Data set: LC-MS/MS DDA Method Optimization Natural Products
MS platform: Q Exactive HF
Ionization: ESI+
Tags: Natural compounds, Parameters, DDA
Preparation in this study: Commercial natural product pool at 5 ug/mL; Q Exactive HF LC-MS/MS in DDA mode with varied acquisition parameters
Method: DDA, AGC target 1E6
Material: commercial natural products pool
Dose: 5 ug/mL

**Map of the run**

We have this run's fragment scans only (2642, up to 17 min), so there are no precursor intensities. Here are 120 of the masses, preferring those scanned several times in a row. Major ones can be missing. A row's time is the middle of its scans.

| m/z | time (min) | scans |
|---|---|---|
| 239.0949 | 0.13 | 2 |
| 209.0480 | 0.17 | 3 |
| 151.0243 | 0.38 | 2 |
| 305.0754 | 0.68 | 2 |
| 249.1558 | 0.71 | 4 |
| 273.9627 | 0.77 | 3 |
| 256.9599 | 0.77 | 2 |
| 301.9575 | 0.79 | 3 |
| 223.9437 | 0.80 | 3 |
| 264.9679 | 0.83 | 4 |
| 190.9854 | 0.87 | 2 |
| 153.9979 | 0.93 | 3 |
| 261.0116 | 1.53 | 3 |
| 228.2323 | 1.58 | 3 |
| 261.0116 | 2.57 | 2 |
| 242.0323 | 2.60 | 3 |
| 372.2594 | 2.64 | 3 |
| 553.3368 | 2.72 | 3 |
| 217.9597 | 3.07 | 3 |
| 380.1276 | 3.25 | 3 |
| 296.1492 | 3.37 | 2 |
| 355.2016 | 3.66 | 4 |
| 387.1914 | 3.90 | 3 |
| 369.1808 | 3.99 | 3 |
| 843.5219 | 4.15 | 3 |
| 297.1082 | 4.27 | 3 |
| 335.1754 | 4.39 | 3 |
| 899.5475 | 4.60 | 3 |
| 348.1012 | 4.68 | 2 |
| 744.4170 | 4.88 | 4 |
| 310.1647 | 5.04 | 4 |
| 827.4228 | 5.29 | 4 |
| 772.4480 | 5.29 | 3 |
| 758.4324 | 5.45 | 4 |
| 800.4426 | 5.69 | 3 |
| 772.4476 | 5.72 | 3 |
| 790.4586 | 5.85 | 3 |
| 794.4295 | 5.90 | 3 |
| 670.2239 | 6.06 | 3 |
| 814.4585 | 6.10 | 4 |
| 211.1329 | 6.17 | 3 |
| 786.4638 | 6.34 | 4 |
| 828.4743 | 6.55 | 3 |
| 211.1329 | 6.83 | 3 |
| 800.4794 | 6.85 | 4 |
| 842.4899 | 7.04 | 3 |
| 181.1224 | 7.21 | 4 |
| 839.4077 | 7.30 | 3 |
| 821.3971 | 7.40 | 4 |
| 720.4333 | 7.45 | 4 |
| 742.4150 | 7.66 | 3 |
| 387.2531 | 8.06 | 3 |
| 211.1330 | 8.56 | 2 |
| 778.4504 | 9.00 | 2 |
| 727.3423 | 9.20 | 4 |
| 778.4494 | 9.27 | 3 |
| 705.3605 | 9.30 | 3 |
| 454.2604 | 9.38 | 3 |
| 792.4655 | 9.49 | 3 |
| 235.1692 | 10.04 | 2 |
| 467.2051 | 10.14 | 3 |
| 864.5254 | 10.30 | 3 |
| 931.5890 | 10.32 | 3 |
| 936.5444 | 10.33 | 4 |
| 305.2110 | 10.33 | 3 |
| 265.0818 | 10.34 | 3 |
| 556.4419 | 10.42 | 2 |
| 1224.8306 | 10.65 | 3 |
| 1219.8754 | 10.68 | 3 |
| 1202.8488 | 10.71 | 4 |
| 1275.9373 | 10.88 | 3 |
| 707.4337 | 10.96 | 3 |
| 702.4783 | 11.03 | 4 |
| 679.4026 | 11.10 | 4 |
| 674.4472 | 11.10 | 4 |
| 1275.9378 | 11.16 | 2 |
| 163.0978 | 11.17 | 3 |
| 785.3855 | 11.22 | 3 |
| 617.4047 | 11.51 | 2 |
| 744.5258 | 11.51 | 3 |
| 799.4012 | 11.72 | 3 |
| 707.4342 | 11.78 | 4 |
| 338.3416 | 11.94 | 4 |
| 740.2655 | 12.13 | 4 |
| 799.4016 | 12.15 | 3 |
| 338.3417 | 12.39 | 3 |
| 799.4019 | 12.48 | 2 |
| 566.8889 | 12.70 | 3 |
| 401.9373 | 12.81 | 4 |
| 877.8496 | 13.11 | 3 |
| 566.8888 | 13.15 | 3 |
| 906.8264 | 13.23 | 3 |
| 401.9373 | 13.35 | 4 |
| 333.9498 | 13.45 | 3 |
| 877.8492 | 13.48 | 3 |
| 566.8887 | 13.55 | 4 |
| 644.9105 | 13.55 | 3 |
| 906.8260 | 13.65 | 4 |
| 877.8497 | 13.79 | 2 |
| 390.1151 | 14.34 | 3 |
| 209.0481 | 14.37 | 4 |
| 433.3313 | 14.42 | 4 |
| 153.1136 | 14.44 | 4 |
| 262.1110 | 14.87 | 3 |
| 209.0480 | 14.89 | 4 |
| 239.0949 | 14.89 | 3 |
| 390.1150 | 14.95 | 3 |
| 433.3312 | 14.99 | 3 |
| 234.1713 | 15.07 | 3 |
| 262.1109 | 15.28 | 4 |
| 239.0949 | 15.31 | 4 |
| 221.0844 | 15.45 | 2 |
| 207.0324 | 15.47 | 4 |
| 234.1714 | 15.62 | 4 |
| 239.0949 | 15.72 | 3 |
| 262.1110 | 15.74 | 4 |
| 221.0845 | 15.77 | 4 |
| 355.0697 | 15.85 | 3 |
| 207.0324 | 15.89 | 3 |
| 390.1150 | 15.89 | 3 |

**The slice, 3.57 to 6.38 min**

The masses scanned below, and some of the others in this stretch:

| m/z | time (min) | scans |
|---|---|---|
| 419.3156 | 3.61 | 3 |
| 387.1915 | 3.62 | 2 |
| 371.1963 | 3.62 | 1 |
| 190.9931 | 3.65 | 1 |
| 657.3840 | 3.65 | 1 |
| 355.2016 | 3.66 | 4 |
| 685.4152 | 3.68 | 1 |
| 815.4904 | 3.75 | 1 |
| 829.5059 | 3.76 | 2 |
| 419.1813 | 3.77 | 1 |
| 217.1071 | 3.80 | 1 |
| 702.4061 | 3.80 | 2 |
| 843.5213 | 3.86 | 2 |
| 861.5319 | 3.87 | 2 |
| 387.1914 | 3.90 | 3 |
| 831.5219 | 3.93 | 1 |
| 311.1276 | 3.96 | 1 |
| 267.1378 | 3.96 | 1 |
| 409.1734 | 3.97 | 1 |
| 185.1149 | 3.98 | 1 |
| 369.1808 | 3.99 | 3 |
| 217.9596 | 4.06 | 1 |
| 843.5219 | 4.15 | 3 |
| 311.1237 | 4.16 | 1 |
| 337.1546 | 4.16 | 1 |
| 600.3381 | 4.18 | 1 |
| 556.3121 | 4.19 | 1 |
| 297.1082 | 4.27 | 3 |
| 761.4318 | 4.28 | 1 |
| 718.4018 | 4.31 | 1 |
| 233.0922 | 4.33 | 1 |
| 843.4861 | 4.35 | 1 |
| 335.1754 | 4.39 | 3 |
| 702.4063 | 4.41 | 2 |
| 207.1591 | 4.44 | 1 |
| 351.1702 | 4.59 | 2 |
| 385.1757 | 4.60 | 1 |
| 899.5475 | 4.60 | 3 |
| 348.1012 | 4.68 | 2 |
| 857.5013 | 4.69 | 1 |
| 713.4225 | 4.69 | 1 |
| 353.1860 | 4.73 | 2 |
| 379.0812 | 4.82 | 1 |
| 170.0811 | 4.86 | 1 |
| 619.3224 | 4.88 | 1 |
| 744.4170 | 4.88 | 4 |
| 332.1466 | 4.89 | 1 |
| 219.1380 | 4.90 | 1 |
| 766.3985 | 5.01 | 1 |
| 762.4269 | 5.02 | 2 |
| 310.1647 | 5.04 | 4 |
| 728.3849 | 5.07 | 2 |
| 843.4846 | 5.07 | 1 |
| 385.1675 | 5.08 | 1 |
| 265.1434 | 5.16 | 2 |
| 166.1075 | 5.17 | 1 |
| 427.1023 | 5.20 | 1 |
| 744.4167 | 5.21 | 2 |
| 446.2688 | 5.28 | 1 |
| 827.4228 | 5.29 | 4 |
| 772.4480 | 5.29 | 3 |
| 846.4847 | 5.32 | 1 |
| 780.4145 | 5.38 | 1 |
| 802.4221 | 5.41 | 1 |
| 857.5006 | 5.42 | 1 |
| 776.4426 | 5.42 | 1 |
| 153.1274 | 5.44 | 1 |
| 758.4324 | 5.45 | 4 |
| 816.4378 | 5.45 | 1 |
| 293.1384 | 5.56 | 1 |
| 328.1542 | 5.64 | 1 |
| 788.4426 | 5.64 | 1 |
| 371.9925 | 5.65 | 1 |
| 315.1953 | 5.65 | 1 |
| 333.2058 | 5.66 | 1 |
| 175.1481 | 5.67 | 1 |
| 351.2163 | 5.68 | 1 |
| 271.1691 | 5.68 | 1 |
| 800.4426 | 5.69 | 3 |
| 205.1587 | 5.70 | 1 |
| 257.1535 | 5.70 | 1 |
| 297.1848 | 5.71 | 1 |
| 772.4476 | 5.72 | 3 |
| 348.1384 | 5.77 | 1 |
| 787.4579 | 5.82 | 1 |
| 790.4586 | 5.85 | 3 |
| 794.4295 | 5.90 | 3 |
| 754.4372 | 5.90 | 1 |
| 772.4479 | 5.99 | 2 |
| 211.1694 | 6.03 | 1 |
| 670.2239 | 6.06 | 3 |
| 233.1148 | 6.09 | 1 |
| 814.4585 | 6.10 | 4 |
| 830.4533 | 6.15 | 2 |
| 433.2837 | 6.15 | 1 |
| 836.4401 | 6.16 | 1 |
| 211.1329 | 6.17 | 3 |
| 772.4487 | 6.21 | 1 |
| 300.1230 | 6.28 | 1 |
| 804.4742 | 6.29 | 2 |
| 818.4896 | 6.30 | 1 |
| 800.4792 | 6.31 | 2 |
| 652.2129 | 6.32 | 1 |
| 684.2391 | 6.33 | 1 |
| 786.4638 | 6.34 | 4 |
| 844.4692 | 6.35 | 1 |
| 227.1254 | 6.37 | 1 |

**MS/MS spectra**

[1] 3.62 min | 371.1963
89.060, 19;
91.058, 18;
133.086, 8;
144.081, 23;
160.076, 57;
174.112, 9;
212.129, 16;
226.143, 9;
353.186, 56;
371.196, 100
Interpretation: Likely formula C21H26N2O4 ([M+H]+, ion C21H27N2O4+). Confidence 0.70.
Fragment ions:
  144.081 C10H10N+
  160.076 C10H10NO+
  174.112 C8H16NO3+
  212.129 C11H18NO3+
  226.143 C12H20NO3+
  353.186 C21H25N2O3+
  371.196 C21H27N2O4+ (precursor)
Candidates for C21H26N2O4 [M+H]+, with the chance of each:
  COC(=O)C1C(O)CCC2CN3CCC4(O)C(=Nc5ccccc54)C3CC21 (0.25)
  CCC1CN2CCC3(O)C(=Nc4ccccc43)C2CC1C(=COC)C(=O)O (0.18)
  COC(=O)C1COC(C)C2CN3CCC4(O)C(=Nc5ccccc54)C3CC12 (in silico) (0.03)
  something else (0.54)

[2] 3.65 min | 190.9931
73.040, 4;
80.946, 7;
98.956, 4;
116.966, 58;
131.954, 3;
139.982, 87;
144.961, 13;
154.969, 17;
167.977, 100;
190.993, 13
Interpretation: Likely inorganic or metal-containing ion. Confidence 0.80.

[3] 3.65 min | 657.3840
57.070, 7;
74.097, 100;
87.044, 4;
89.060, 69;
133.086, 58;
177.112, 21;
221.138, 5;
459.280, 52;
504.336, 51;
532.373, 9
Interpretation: Fragments with one fitting formula: 133.086 C6H13O3+, 89.060 C4H9O2+, 57.070 C4H9+.

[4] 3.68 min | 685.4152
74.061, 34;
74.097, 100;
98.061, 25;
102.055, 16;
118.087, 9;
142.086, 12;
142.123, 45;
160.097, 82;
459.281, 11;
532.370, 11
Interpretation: Fragments with one fitting formula: 160.097 C7H14NO3+, 142.123 C8H16NO+, 142.086 C7H12NO2+, 118.087 C5H12NO2+, 102.055 C4H8NO2+, 98.061 C5H8NO+, 74.061 C3H8NO+.

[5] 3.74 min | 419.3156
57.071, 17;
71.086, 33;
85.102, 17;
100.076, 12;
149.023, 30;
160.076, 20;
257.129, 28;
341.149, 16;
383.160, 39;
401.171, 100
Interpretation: Likely formula C26H42O4 ([M+H]+, ion C26H43O4+). Some main peaks are unassigned, so the spectrum may be mixed.

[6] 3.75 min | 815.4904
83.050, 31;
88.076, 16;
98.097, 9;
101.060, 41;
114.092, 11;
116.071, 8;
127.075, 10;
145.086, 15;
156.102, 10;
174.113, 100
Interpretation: [M+H]+ of C41H70N2O14; best candidate, uncertain: COC1C(O)CC(=O)OC(C)CC=CC=CC(OC2CCC(N)C(C)O2)C(C)CC(CC=O)C1OC1OC(C)C(OC2CC(C)(O)C(O)C(C)O2)C(N(C)C)C1O. Confidence 0.60. Class: Organooxygen compounds.
Fragment ions:
  83.050 C5H7O+
  88.076 C4H10NO+
  98.097 C6H12N+
  101.060 C5H9O2+
  114.092 C6H12NO+
  116.071 C5H10NO2+
  127.075 C7H11O2+
  145.086 C7H13O3+
  156.102 C8H14NO2+
  174.113 C8H16NO3+
Candidates for C41H70N2O14 [M+H]+, with the chance of each:
  COC1C(O)CC(=O)OC(C)CC=CC=CC(OC2CCC(N)C(C)O2)C(C)CC(CC=O)C1OC1OC(C)C(OC2CC(C)(O)C(O)C(C)O2)C(N(C)C)C1O (0.60)
  something else (0.40)

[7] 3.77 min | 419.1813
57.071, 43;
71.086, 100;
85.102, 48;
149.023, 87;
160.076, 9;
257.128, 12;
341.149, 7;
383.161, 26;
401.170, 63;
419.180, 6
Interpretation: The ion is C21H27N2O7+. This scan alone may not settle the call. Confidence 0.91.
Fragment ions:
  57.071 C4H9+
  71.086 C5H11+
  85.102 C6H13+
  149.023 C8H5O3+
  160.076 C10H10NO+
  257.128 C15H17N2O2+
  341.149 C19H21N2O4+
  383.161 C21H23N2O5+
  401.170 C21H25N2O6+
  419.180 C21H27N2O7+ (precursor)

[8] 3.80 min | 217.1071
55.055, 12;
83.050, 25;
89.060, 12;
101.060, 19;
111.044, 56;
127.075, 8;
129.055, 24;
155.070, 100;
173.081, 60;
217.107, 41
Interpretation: The ion is C10H17O5+. Confidence 0.99.
Fragment ions:
  55.055 C4H7+
  83.050 C5H7O+
  89.060 C4H9O2+
  101.060 C5H9O2+
  111.044 C6H7O2+
  127.075 C7H11O2+
  129.055 C6H9O3+
  155.070 C8H11O3+
  173.081 C8H13O4+
  217.107 C10H17O5+ (precursor)

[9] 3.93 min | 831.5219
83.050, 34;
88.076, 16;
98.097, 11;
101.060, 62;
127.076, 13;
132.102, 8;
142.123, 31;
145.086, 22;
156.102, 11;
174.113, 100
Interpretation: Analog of Spiramycin (COC1C(O)CC(=O)OC(C)CC=CC=CC(OC2CCC(N(C)C)C(C)O2)C(C)CC(CC=O)C1OC1OC(C)C(OC2CC(C)(O)C(O)C(C)O2)C(N(C)C)C1O); mass difference -12.0000, -C. So [M+H]+ of C42H74N2O14. The scaffold is a hypothesis.
Fragment ions:
  83.050 C5H7O+
  88.076 C4H10NO+
  98.097 C6H12N+
  101.060 C5H9O2+
  127.076 C7H11O2+
  132.102 C6H14NO2+
  142.123 C8H16NO+
  145.086 C7H13O3+
  156.102 C8H14NO2+
  174.113 C8H16NO3+

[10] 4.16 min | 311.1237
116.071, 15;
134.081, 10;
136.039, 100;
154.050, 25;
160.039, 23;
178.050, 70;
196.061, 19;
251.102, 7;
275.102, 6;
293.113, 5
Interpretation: Likely formula C14H18N2O6 ([M+H]+, ion C14H19N2O6+). Confidence 1.00.
Fragment ions:
  116.071 C5H10NO2+
  134.081 C5H12NO3+
  136.039 C7H6NO2+
  154.050 C7H8NO3+
  160.039 C9H6NO2+
  178.050 C9H8NO3+
  196.061 C9H10NO4+
  251.102 C12H15N2O4+
  275.102 C14H15N2O4+
  293.113 C14H17N2O5+
Candidates for C14H18N2O6 [M+H]+, with the chance of each:
  COC(=O)C(NC(=O)c1cccc(NC(C)=O)c1O)C(C)O (in silico) (0.14)
  something else (0.86)

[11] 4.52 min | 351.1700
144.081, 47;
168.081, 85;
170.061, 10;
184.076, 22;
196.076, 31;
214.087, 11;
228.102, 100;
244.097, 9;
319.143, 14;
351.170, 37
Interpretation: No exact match. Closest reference: Lochnericine, CCC12CC(C(=O)OC)=C3Nc4ccccc4C34CCN(CC3OC31)C42 ([M+H]+ 353.1860), shifted by -2.0157 (-H2). Formula C21H22N2O3, [M+H]+. The link is tentative.
Fragment ions:
  144.081 C10H10N+
  168.081 C12H10N+
  196.076 C13H10NO+
  214.087 C13H12NO2+
  228.102 C14H14NO2+
  319.143 C20H19N2O2+
  351.170 C21H23N2O3+ (precursor)

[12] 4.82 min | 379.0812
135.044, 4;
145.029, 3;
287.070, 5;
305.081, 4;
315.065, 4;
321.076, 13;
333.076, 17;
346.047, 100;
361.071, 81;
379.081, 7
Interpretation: The ion is C21H15O7+. Confidence 1.00.
Fragment ions:
  135.044 C8H7O2+
  287.070 C19H11O3+
  321.076 C19H13O5+
  333.076 C20H13O5+
  361.071 C21H13O6+
  379.081 C21H15O7+ (precursor)

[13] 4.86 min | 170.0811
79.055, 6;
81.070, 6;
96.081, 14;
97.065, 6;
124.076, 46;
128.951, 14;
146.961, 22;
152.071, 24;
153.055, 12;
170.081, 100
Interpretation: The ion is C8H12NO3+. Confidence 0.97.
Fragment ions:
  79.055 C6H7+
  81.070 C6H9+
  96.081 C6H10N+
  97.065 C6H9O+
  124.076 C7H10NO+
  152.071 C8H10NO2+
  153.055 C8H9O3+
  170.081 C8H12NO3+ (precursor)

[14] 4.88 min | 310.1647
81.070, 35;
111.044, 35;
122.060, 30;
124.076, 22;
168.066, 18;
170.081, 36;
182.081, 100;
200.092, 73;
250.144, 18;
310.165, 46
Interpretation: The ion is C16H24NO5+. Confidence 1.00. Class: Carboxylic acids and derivatives.
Fragment ions:
  81.070 C6H9+
  111.044 C6H7O2+
  122.060 C7H8NO+
  124.076 C7H10NO+
  168.066 C8H10NO3+
  170.081 C8H12NO3+
  182.081 C9H12NO3+
  200.092 C9H14NO4+
  250.144 C14H20NO3+
  310.165 C16H24NO5+ (precursor)

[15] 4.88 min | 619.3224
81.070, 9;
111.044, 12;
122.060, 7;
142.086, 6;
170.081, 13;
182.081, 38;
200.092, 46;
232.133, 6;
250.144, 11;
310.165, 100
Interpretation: The ion is C32H47N2O10+. Confidence 0.97. Class: Carboxylic acids and derivatives.
Fragment ions:
  81.070 C6H9+
  111.044 C6H7O2+
  122.060 C7H8NO+
  142.086 C7H12NO2+
  170.081 C8H12NO3+
  182.081 C9H12NO3+
  200.092 C9H14NO4+
  232.133 C14H18NO2+
  250.144 C14H20NO3+
  310.165 C16H24NO5+

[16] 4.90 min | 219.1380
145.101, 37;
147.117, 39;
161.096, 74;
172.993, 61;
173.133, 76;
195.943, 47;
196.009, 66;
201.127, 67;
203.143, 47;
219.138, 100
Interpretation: The ion is C14H19O2+. Confidence 1.00.
Fragment ions:
  145.101 C11H13+
  147.117 C11H15+
  161.096 C11H13O+
  173.133 C13H17+
  201.127 C14H17O+
  219.138 C14H19O2+ (precursor)

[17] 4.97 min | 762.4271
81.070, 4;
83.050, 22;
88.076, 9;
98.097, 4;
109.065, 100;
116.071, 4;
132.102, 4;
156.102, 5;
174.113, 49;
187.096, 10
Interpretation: The ion is C37H64NO15+. Confidence 0.99.
Fragment ions:
  83.050 C5H7O+
  88.076 C4H10NO+
  98.097 C6H12N+
  109.065 C7H9O+
  116.071 C5H10NO2+
  132.102 C6H14NO2+
  156.102 C8H14NO2+
  174.113 C8H16NO3+
  187.096 C9H15O4+

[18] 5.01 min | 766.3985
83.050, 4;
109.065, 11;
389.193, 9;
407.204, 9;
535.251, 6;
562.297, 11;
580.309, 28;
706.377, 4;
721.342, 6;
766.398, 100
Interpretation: Likely formula C37H61NO14 ([M+Na]+, ion C37H61NNaO14+). Confidence 0.97. Class: Organooxygen compounds.
Fragment ions:
  83.050 C5H7O+
  109.065 C7H9O+
  389.193 C20H30NaO6+
  407.204 C20H32NaO7+
  535.251 C26H40NaO10+
  580.309 C28H47NNaO10+
  706.377 C35H57NNaO12+
  721.342 C35H54NaO14+
  766.398 C37H61NNaO14+ (precursor)
Candidates for C37H61NO14 [M+Na]+, with the chance of each:
  Leucomycin A9, COC1C(O)CC(=O)OC(C)CC=CC=CC(O)C(C)CC(CC=O)C1OC1OC(C)C(OC2CC(C)(O)C(OC(C)=O)C(C)O2)C(N(C)C)C1O (0.44)
  COC1C(O)CC(=O)OC(C)CC=CC=CC(O)C(C)CC(CC=O)C1OC1OC(C)C(OC2CC(C)(OC(C)=O)C(O)C(C)O2)C(N(C)C)C1O (0.06)
  COC1C(O)CC(=O)OC(C)CC=CC=CC(O)C(C)CC(C(C)=O)C1OC1OC(C)C(OC2CC(C)(O)C(OC(C)=O)C(C)O2)C(N(C)C)C1O (in silico) (0.03)
  something else (0.47)

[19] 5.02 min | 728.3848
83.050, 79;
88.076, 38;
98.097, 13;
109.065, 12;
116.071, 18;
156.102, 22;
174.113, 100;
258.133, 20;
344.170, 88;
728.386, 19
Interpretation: The ion is C36H58NO14+. Confidence 0.99. Class: Organooxygen compounds.
Fragment ions:
  83.050 C5H7O+
  88.076 C4H10NO+
  98.097 C6H12N+
  109.065 C7H9O+
  116.071 C5H10NO2+
  156.102 C8H14NO2+
  174.113 C8H16NO3+
  258.133 C12H20NO5+
  344.170 C16H26NO7+
  728.386 C36H58NO14+ (precursor)

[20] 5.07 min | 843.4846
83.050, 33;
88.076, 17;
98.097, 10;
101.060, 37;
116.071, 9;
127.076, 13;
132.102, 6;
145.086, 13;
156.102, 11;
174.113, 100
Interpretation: The ion is C42H71N2O15+. Confidence 0.98. Class: Organooxygen compounds.
Fragment ions:
  83.050 C5H7O+
  88.076 C4H10NO+
  98.097 C6H12N+
  101.060 C5H9O2+
  116.071 C5H10NO2+
  127.076 C7H11O2+
  132.102 C6H14NO2+
  145.086 C7H13O3+
  156.102 C8H14NO2+
  174.113 C8H16NO3+

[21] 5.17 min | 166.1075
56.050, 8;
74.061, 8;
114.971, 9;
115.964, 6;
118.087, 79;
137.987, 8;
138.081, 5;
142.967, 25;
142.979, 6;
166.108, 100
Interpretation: The ion is C6H16NO4+. Confidence 1.00.
Fragment ions:
  56.050 C3H6N+
  74.061 C3H8NO+
  118.087 C5H12NO2+
  166.108 C6H16NO4+ (precursor)
Candidates for C6H15NO4 [M+H]+, with the chance of each:
  2-hydroxy-N,N-bis(2-hydroxyethyl)ethanamine oxide, [O-][N+](CCO)(CCO)CCO (0.27)
  something else (0.73)

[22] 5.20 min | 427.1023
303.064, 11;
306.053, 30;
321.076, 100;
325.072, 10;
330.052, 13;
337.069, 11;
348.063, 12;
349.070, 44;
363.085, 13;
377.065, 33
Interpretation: Likely formula C22H18O9 ([M+H]+, ion C22H19O9+). Confidence 0.97.
Fragment ions:
  306.053 C18H10O5+•
  321.076 C19H13O5+
  325.072 C18H13O6+
  348.063 C20H12O6+•
  349.070 C20H13O6+
  377.065 C21H13O7+

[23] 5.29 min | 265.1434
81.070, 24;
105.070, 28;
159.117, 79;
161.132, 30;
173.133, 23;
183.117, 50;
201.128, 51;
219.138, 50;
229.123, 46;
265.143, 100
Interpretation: Likely formula C15H20O4 ([M+H]+, ion C15H21O4+). Confidence 0.94. Class: Prenol lipids.
Fragment ions:
  81.070 C6H9+
  105.070 C8H9+
  159.117 C12H15+
  161.132 C12H17+
  173.133 C13H17+
  183.117 C14H15+
  201.128 C14H17O+
  219.138 C14H19O2+
  229.123 C15H17O2+
  265.143 C15H21O4+ (precursor)
Candidates for C15H20O4 [M+H]+, with the chance of each:
  Burrodin, C=C1C(=O)OC2CC(C)C3C(O)CC(=O)C3(C)CC12 (0.24)
  C=C1CCC2C(C)=CCC3C(OC(=O)C3(O)CO)C12 (0.05)
  something else (0.71)

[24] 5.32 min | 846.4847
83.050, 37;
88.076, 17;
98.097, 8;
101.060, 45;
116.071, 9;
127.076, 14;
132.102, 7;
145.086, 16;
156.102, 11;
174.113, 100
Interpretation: The ion is C42H72NO16+. Confidence 1.00. Class: Organooxygen compounds.
Fragment ions:
  83.050 C5H7O+
  88.076 C4H10NO+
  98.097 C6H12N+
  101.060 C5H9O2+
  116.071 C5H10NO2+
  127.076 C7H11O2+
  132.102 C6H14NO2+
  145.086 C7H13O3+
  156.102 C8H14NO2+
  174.113 C8H16NO3+

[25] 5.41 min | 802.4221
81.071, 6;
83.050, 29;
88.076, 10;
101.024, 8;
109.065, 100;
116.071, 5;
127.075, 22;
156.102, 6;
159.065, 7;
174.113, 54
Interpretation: The ion is C39H64NO16+. Confidence 0.99. Class: Carboxylic acids and derivatives.
Fragment ions:
  81.071 C6H9+
  83.050 C5H7O+
  88.076 C4H10NO+
  101.024 C4H5O3+
  109.065 C7H9O+
  116.071 C5H10NO2+
  127.075 C7H11O2+
  156.102 C8H14NO2+
  159.065 C7H11O4+
  174.113 C8H16NO3+

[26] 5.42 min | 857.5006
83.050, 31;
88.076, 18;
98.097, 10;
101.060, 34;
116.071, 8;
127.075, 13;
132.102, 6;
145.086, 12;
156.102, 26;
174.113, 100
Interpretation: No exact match. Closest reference: Spiramycin, COC1C(O)CC(=O)OC(C)CC=CC=CC(OC2CCC(N(C)C)C(C)O2)C(C)CC(CC=O)C1OC1OC(C)C(OC2CC(C)(O)C(O)C(C)O2)C(N(C)C)C1O ([M+H]+ 843.5213), shifted by +13.9793 (+O -H2). Likely C43H72N2O15, observed as [M+H]+. Likely change: CH2 oxidized to a carbonyl.
Fragment ions:
  83.050 C5H7O+
  88.076 C4H10NO+
  98.097 C6H12N+
  101.060 C5H9O2+
  116.071 C5H10NO2+
  127.075 C7H11O2+
  132.102 C6H14NO2+
  145.086 C7H13O3+
  156.102 C8H14NO2+
  174.113 C8H16NO3+

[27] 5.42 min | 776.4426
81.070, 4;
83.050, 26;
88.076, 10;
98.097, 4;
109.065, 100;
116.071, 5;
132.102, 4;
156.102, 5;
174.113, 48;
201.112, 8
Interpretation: The ion is C38H66NO15+. Confidence 0.99.
Fragment ions:
  81.070 C6H9+
  83.050 C5H7O+
  88.076 C4H10NO+
  98.097 C6H12N+
  109.065 C7H9O+
  116.071 C5H10NO2+
  132.102 C6H14NO2+
  156.102 C8H14NO2+
  174.113 C8H16NO3+
  201.112 C10H17O4+

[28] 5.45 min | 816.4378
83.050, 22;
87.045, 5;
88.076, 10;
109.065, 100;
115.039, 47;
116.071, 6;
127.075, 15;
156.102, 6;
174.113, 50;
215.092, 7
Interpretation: The ion is C40H66NO16+. Confidence 0.99.
Fragment ions:
  83.050 C5H7O+
  87.045 C4H7O2+
  88.076 C4H10NO+
  109.065 C7H9O+
  115.039 C5H7O3+
  116.071 C5H10NO2+
  127.075 C7H11O2+
  156.102 C8H14NO2+
  174.113 C8H16NO3+
  215.092 C10H15O5+

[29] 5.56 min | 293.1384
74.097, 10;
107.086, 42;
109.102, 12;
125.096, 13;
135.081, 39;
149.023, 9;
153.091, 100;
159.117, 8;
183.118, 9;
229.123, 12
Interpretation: Likely formula C16H20O5 ([M+H]+, ion C16H21O5+). Confidence 0.89.
Fragment ions:
  107.086 C8H11+
  109.102 C8H13+
  125.096 C8H13O+
  135.081 C9H11O+
  149.023 C8H5O3+
  153.091 C9H13O2+
  159.117 C12H15+
  183.118 C14H15+
  229.123 C15H17O2+

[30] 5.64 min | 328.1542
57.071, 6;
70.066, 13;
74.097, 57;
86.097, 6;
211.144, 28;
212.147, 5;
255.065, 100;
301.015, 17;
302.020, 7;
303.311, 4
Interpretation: The ion is C19H22NO4+. Confidence 0.96.
Fragment ions:
  57.071 C4H9+
  255.065 C15H11O4+

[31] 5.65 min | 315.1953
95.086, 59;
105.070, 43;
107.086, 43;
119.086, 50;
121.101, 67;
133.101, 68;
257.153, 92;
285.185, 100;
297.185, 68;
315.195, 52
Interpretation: The ion is C20H27O3+. Confidence 1.00. Class: Prenol lipids.
Fragment ions:
  95.086 C7H11+
  105.070 C8H9+
  107.086 C8H11+
  119.086 C9H11+
  121.101 C9H13+
  133.101 C10H13+
  257.153 C17H21O2+
  285.185 C19H25O2+
  297.185 C20H25O2+
  315.195 C20H27O3+ (precursor)

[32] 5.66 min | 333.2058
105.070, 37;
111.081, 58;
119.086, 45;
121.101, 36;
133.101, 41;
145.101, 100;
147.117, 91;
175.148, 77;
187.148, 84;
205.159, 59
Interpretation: The ion is C20H29O4+. Confidence 1.00.
Fragment ions:
  105.070 C8H9+
  111.081 C7H11O+
  119.086 C9H11+
  121.101 C9H13+
  133.101 C10H13+
  145.101 C11H13+
  147.117 C11H15+
  175.148 C13H19+
  187.148 C14H19+
  205.159 C14H21O+

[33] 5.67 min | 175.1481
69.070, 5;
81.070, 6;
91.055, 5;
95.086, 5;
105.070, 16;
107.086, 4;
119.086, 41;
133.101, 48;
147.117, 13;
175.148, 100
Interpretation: The ion is C13H19+. Confidence 1.00.
Fragment ions:
  69.070 C5H9+
  81.070 C6H9+
  91.055 C7H7+
  95.086 C7H11+
  105.070 C8H9+
  107.086 C8H11+
  119.086 C9H11+
  133.101 C10H13+
  147.117 C11H15+
  175.148 C13H19+ (precursor)

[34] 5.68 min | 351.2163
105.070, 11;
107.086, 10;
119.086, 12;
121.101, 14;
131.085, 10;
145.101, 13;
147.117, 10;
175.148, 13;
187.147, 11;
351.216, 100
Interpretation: The ion is C20H31O5+. Confidence 1.00.
Fragment ions:
  105.070 C8H9+
  107.086 C8H11+
  119.086 C9H11+
  121.101 C9H13+
  131.085 C10H11+
  145.101 C11H13+
  147.117 C11H15+
  175.148 C13H19+
  187.147 C14H19+
  351.216 C20H31O5+ (precursor)

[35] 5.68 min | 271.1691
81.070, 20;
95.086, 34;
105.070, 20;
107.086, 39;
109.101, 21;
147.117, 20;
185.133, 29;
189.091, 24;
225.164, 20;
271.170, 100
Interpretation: The ion is C18H23O2+. Confidence 1.00.
Fragment ions:
  81.070 C6H9+
  95.086 C7H11+
  105.070 C8H9+
  107.086 C8H11+
  109.101 C8H13+
  147.117 C11H15+
  185.133 C14H17+
  189.091 C12H13O2+
  225.164 C17H21+
  271.170 C18H23O2+ (precursor)

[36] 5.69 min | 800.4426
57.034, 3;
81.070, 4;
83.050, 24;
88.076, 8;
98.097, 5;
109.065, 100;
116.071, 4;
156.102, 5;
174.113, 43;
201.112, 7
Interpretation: The ion is C40H66NO15+. Confidence 1.00. Class: Carboxylic acids and derivatives.
Fragment ions:
  83.050 C5H7O+
  88.076 C4H10NO+
  98.097 C6H12N+
  109.065 C7H9O+
  116.071 C5H10NO2+
  156.102 C8H14NO2+
  174.113 C8H16NO3+
  201.112 C10H17O4+

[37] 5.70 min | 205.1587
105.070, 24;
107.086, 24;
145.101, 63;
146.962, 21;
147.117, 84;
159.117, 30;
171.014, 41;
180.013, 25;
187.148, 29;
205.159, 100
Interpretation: The ion is C14H21O+. Confidence 0.99.
Fragment ions:
  105.070 C8H9+
  107.086 C8H11+
  145.101 C11H13+
  147.117 C11H15+
  159.117 C12H15+
  187.148 C14H19+
  205.159 C14H21O+ (precursor)
Candidates for C14H20O [M+H]+, with the chance of each:
  CC(=O)C=CC=C1C2CCC(C2)C1(C)C (0.15)
  C=C1C=CCC2(C)CCC(CC(C)=O)C12 (in silico) (0.03)
  something else (0.82)

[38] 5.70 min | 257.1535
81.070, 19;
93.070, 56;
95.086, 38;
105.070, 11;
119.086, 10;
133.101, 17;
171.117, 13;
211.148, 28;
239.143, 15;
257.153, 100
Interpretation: The ion is C17H21O2+. Confidence 0.99.
Fragment ions:
  81.070 C6H9+
  93.070 C7H9+
  95.086 C7H11+
  105.070 C8H9+
  119.086 C9H11+
  133.101 C10H13+
  171.117 C13H15+
  211.148 C16H19+
  239.143 C17H19O+
  257.153 C17H21O2+ (precursor)

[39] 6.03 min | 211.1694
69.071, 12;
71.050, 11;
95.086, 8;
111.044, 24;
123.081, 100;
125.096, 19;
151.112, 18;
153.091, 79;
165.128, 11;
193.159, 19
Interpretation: The ion is C13H23O2+. Confidence 1.00.
Fragment ions:
  69.071 C5H9+
  71.050 C4H7O+
  95.086 C7H11+
  111.044 C6H7O2+
  123.081 C8H11O+
  125.096 C8H13O+
  151.112 C10H15O+
  153.091 C9H13O2+
  165.128 C11H17O+
  193.159 C13H21O+

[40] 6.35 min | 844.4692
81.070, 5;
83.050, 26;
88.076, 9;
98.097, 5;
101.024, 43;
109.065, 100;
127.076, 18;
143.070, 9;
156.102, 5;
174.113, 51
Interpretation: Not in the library, but it fragments like midecamycin (CCC(=O)OC1CC(=O)OC(C)CC=CC=CC(O)C(C)CC(CC=O)C(OC2OC(C)C(OC3CC(C)(O)C(OC(=O)CC)C(C)O3)C(N(C)C)C2O)C1OC) offset by +30.0106 = +CH2O. Ion C42H70NO16+, neutral C42H69NO16. The scaffold is a hypothesis.
Fragment ions:
  81.070 C6H9+
  83.050 C5H7O+
  88.076 C4H10NO+
  98.097 C6H12N+
  109.065 C7H9O+
  127.076 C7H11O2+
  156.102 C8H14NO2+
  174.113 C8H16NO3+

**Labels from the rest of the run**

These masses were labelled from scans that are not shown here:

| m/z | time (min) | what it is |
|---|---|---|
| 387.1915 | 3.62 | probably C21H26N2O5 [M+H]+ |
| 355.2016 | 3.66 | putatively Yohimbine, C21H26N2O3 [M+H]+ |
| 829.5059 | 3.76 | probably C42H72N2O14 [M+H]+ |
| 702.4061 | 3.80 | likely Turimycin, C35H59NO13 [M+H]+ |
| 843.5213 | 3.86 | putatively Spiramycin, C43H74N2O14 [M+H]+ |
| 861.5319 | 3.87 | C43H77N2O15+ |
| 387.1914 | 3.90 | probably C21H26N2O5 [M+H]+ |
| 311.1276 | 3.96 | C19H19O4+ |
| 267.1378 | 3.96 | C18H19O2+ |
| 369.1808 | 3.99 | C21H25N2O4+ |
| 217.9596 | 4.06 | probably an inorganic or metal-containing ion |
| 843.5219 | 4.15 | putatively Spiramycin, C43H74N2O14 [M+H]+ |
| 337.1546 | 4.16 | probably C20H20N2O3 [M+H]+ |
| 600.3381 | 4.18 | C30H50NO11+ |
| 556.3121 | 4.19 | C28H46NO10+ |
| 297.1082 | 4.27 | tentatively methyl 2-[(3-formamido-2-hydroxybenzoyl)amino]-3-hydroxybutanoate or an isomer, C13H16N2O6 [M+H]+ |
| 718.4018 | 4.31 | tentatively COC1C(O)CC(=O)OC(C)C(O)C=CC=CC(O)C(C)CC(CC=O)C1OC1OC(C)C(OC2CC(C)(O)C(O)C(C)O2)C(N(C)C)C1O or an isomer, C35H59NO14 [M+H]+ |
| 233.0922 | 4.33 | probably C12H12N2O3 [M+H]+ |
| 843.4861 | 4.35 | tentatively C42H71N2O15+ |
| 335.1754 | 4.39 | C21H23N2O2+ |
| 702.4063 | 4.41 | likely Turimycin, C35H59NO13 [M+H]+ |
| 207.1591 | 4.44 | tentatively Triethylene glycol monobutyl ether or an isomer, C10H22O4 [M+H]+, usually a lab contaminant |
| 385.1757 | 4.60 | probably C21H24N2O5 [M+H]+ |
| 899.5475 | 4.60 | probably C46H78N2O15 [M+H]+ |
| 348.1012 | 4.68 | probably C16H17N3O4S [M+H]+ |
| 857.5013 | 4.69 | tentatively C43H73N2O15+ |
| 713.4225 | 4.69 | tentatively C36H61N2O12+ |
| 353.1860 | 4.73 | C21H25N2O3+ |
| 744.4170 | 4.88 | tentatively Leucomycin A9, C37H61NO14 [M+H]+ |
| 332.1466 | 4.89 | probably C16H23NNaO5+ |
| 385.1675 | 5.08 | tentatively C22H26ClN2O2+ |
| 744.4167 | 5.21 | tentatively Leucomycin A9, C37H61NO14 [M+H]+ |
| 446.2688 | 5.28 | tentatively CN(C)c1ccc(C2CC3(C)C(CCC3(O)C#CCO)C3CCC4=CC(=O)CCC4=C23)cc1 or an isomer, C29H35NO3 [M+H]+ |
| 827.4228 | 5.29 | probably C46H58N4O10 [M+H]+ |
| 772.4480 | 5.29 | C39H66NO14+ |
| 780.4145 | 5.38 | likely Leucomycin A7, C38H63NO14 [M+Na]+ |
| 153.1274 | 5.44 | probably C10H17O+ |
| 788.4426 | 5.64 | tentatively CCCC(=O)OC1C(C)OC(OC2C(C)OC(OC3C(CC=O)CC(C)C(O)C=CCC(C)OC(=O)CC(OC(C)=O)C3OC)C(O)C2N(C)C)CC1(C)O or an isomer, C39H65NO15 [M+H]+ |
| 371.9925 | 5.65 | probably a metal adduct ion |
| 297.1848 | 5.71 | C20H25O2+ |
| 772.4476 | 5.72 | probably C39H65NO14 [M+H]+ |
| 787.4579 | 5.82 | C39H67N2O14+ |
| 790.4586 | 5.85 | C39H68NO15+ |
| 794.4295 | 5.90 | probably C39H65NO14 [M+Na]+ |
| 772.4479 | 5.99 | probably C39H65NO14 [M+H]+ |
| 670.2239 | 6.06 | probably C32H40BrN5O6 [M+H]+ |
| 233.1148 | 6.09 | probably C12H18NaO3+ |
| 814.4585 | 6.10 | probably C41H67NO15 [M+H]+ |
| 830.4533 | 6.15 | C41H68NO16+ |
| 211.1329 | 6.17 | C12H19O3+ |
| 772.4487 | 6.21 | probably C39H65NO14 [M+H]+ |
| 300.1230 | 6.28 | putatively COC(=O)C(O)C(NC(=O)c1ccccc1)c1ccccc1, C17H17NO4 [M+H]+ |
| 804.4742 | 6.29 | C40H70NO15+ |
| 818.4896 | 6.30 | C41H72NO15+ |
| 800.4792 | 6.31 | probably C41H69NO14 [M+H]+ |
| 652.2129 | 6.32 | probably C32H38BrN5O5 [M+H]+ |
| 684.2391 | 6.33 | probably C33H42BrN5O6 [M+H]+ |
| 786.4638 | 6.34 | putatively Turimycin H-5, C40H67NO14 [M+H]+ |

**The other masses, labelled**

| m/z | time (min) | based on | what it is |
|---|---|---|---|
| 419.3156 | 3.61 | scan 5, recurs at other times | probably C26H42O4 [M+H]+ (the spectrum may be mixed) (perhaps background, or a peak's tail) |
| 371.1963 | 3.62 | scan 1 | probably C21H26N2O4 [M+H]+ |
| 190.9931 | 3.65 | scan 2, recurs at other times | probably an inorganic or metal-containing ion (perhaps background, or a peak's tail) |
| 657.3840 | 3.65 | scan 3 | no label |
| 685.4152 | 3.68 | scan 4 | no label |
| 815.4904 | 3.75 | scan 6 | tentatively COC1C(O)CC(=O)OC(C)CC=CC=CC(OC2CCC(N)C(C)O2)C(C)CC(CC=O)C1OC1OC(C)C(OC2CC(C)(O)C(O)C(C)O2)C(N(C)C)C1O, C41H70N2O14 [M+H]+ |
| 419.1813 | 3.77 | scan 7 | probably C21H27N2O7+ |
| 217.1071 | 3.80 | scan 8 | C10H17O5+ |
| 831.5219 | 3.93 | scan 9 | probably C42H74N2O14 [M+H]+ |
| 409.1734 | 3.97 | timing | probably [M+Na]+ of the molecule that gives 387.1914 (C21H26N2O5) |
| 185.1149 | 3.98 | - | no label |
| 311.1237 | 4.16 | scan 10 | probably C14H18N2O6 [M+H]+ |
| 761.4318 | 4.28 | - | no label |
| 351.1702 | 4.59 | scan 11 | probably C21H22N2O3 [M+H]+ |
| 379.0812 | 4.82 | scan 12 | C21H15O7+ |
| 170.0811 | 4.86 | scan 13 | C8H12NO3+ |
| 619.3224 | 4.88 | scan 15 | C32H47N2O10+ |
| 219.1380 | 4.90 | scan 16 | C14H19O2+ |
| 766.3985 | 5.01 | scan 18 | probably C37H61NO14 [M+Na]+ |
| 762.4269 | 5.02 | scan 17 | C37H64NO15+ |
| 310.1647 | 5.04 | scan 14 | C16H24NO5+ |
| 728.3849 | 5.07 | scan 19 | C36H58NO14+ |
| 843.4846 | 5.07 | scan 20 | C42H71N2O15+ |
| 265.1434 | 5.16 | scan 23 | probably C15H20O4 [M+H]+ |
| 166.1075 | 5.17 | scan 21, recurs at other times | C6H16NO4+ (perhaps background, or a peak's tail) |
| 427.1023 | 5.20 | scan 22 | probably C22H18O9 [M+H]+ |
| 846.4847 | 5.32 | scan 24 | C42H72NO16+ |
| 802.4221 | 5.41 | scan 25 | C39H64NO16+ |
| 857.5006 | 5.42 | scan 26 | probably C43H72N2O15 [M+H]+ |
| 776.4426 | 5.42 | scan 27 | C38H66NO15+ |
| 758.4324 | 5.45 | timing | probably [M+H]+ of the molecule that gives 780.4145 (likely Leucomycin A7) |
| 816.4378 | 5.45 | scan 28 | C40H66NO16+ |
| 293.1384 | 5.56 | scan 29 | probably C16H20O5 [M+H]+ |
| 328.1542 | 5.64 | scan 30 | C19H22NO4+ |
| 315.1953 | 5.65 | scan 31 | C20H27O3+ |
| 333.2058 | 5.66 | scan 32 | C20H29O4+ |
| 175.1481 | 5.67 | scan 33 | C13H19+ |
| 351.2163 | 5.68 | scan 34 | C20H31O5+ |
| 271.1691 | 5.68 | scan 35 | C18H23O2+ |
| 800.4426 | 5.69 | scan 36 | C40H66NO15+ |
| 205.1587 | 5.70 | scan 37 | C14H21O+ |
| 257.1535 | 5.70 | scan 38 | C17H21O2+ |
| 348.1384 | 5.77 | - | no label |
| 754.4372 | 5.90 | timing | probably [M+H-H2O]+ of the molecule that gives 794.4295 (C39H65NO14) |
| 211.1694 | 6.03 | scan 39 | C13H23O2+ |
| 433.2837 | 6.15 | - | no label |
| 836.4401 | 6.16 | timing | probably [M+Na]+ of the molecule that gives 814.4585 (C41H67NO15) |
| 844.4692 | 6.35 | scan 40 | C42H70NO16+ |
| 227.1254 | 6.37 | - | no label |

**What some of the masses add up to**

- At 3.90 min, 2 masses probably come from one molecule, C21H26N2O5: 387.1914 [M+H]+ and 409.1734 [M+Na]+.
- At 5.38 min, 2 masses probably come from one molecule, likely Leucomycin A7 (C38H63NO14): 780.4145 [M+Na]+ and 758.4324 [M+H]+.
- At 5.90 min, 2 masses probably come from one molecule, C39H65NO14: 794.4295 [M+Na]+ and 754.4372 [M+H-H2O]+.
- At 6.10 min, 2 masses probably come from one molecule, C41H67NO15: 814.4585 [M+H]+ and 836.4401 [M+Na]+.